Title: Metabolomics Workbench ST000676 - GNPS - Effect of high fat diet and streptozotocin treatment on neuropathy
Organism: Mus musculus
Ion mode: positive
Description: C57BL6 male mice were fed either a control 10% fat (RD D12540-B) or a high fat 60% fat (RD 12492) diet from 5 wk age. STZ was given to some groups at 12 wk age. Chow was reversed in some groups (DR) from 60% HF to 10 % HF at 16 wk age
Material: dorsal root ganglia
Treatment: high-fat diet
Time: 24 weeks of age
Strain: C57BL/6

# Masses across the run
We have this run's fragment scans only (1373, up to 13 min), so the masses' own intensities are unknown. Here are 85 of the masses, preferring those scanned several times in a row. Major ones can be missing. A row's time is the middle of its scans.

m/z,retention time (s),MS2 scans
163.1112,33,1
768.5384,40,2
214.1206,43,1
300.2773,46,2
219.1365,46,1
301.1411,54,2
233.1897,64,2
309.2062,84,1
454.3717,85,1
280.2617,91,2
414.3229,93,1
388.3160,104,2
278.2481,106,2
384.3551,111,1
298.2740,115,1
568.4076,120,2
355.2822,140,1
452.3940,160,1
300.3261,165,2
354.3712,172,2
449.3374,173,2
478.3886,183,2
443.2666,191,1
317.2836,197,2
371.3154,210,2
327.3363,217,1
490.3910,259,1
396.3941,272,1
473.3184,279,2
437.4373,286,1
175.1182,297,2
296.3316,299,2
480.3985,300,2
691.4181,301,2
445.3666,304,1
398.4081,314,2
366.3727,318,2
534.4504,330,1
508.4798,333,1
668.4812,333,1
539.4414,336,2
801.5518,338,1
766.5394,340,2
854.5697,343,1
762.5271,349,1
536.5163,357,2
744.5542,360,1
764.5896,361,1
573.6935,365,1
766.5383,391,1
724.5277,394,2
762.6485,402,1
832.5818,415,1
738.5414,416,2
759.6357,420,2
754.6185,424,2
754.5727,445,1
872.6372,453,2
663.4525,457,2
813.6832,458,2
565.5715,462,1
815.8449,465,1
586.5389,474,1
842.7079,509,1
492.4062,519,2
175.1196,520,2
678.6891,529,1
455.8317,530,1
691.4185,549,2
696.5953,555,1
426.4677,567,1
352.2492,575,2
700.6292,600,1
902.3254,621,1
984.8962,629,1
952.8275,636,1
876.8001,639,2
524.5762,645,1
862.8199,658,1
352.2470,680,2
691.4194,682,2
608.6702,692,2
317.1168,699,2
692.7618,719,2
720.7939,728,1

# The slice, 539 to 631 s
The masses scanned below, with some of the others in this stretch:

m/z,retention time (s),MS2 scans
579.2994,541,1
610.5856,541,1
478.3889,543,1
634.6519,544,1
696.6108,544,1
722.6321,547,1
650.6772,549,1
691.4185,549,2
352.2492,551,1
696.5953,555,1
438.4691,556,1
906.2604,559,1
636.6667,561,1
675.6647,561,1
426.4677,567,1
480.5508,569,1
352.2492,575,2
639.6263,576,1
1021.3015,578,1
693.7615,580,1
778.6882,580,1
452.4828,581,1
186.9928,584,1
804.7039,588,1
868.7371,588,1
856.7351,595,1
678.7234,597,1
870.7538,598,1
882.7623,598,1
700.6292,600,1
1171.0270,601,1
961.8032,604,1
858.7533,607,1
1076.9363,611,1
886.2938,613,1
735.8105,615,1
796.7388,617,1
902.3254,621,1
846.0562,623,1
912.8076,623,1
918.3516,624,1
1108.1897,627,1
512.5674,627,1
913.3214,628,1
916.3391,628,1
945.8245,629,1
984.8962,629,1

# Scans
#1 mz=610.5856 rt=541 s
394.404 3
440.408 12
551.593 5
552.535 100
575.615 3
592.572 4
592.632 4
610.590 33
Likely inorganic or metal-containing ion. (p = 0.65)

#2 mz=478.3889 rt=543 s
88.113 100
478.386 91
Best ion formula, uncertain: C29H52NO4+. (p = 0.86). Class: Steroids and steroid derivatives. A better scan would help confirm this.
Peaks: 88.113: C5H14N+ | 478.386: precursor

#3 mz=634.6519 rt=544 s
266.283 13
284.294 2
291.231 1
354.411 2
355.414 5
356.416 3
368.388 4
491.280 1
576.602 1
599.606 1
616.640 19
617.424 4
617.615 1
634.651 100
The ion is C42H84NO2+. (p = 1.00).
Peaks: 266.283: C18H36N+ | 284.294: C18H38NO+ | 354.411: C24H52N+ | 368.388: C24H50NO+ | 616.640: C42H82NO+ (H2O lost) | 634.651: precursor

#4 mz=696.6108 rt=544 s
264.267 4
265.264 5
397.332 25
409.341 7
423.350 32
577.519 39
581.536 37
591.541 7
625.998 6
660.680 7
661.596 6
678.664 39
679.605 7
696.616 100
The ion is C42H82NO6+. (p = 0.94). Class: Glycerolipids. A better scan would help confirm this.
Peaks: 264.267: C18H34N+ | 397.332: C24H45O4+ | 577.519: C37H69O4+ | 591.541: C41H69NO+• | 696.616: precursor

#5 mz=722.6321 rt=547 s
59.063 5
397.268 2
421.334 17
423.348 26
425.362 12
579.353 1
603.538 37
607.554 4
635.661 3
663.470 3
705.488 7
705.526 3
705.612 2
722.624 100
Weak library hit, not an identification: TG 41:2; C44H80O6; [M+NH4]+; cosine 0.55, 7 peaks. No confident formula.

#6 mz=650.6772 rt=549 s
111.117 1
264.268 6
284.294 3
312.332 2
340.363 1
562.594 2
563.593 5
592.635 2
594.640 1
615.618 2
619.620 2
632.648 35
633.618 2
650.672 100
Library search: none. Candidate ion formulas, none certain: C43H88NO2+, score 0.31.

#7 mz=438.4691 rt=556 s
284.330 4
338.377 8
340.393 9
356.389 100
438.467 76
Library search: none. Candidate ion formulas, none certain: C29H60NO+, score 0.52. Top candidate: [M+H]+ of C29H59NO. If C29H60NO+: assigned product ions: 356.389 C23H50NO+, 340.393 C23H50N+, 338.377 C23H48N+, 284.330 C19H42N+.

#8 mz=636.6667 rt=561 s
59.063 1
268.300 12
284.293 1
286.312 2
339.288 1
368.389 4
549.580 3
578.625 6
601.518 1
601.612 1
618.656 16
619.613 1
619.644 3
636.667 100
[M+H]+ of C42H85NO2; a weak lead is N-[(2S,3R)-3-hydroxyoctadecan-2-yl]tetracosanamide, CCCCCCCCCCCCCCCCCCCCCCCC(=O)NC(C)C(O)CCCCCCCCCCCCCCC or something close to it. (p = 0.51).
Peaks: 268.300: C18H38N+ | 284.293: C18H38NO+ | 286.312: C18H40NO+ | 368.389: C24H50NO+ | 578.625: C39H80NO+ (C3H6O lost) | 618.656: C42H84NO+ (H2O lost) | 636.667: precursor

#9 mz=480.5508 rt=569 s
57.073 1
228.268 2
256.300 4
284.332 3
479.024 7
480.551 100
The ion is C33H70N+. (p = 0.92). Class: Organonitrogen compounds.
Candidates for C33H69N [M+H]+, with the chance of each: N-hexadecyl-N-methylhexadecan-1-amine, CCCCCCCCCCCCCCCCN(C)CCCCCCCCCCCCCCCC, p=43% | N-methyl-N-tetradecyloctadecan-1-amine, CCCCCCCCCCCCCCCCCCN(C)CCCCCCCCCCCCCC, p=6% | other, p=51%
Peaks: 228.268: C15H34N+ | 256.300: C17H38N+ | 284.332: C19H42N+ | 480.551: precursor

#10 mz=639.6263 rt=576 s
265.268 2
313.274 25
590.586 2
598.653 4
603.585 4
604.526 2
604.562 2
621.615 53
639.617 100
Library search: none. Candidate ion formulas, none certain: C41H83O4+, score 0.93. Top candidate: [M+H]+ of C41H82O4. If C41H83O4+: assigned ions: 621.615 C41H81O3+, 313.274 C19H37O3+. Neutral losses: H2O to 621.615.

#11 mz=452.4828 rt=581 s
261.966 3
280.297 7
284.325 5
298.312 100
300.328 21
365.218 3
Best ion formula, uncertain: C30H62NO+. A better scan would help confirm this. (p = 0.78).
Peaks: 298.312: C19H40NO+ | 300.328: C19H42NO+

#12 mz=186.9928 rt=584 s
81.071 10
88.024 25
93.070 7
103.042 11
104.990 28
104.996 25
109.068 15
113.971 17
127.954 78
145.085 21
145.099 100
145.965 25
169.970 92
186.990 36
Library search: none. No confident formula.

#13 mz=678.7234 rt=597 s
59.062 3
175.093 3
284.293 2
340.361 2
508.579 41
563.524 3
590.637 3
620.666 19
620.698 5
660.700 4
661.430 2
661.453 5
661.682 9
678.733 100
Likely inorganic or metal-containing ion. (p = 0.80)

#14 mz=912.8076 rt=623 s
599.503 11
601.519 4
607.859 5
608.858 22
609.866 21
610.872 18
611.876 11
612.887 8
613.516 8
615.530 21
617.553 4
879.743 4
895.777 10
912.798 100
Best ion formula, uncertain: C58H106NO6+.

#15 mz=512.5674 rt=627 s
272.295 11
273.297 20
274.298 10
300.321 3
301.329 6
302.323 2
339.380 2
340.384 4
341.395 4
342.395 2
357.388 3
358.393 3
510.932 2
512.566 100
Best ion formula, uncertain: C34H72NO+. What was isolated is the M+2 isotope of that ion.

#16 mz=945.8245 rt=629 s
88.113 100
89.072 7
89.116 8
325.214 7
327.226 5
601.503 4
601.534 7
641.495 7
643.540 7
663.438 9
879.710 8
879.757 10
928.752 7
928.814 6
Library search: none. No confident formula. Small ions: 89.072 C3H9N2O+, 88.113 C5H14N+.

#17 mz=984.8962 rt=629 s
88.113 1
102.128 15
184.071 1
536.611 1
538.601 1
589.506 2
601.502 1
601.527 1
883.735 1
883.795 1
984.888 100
Best ion formula, uncertain: C63H118NO6+. (p = 0.87). Class: Glycerolipids.
Peaks: 589.506: C37H67NO4+• | 984.888: precursor

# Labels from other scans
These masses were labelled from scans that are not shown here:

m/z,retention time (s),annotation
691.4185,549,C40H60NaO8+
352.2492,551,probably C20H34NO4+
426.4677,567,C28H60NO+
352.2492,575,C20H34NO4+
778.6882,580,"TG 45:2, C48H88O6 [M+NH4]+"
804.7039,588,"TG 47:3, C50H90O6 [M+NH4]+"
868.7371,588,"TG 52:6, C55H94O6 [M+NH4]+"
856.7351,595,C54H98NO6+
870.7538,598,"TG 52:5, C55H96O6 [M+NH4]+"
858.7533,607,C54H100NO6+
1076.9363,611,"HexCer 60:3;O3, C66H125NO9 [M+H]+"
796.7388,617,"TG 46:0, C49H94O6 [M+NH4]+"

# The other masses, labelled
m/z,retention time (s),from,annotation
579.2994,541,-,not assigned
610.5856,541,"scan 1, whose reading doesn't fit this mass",not assigned
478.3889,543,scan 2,tentatively C29H52NO4+
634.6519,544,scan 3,C42H84NO2+
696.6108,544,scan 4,probably C42H82NO6+
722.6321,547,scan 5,not assigned
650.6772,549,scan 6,not assigned
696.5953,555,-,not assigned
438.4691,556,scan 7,not assigned
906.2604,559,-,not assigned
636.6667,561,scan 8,"tentatively N-[(2S,3R)-3-hydroxyoctadecan-2-yl]tetracosanamide or an isomer, C42H85NO2 [M+H]+"
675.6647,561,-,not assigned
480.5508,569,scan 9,C33H70N+
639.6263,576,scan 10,not assigned
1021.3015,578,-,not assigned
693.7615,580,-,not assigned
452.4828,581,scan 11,tentatively C30H62NO+
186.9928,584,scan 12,not assigned
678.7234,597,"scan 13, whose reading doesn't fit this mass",not assigned
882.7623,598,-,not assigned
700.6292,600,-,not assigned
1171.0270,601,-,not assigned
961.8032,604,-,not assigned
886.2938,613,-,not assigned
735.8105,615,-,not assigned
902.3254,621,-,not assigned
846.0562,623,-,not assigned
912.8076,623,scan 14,tentatively C58H106NO6+
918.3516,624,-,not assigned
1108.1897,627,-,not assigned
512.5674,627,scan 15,perhaps an isotope peak of C34H72NO+
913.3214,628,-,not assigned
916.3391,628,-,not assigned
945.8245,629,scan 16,not assigned
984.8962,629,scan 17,tentatively C63H118NO6+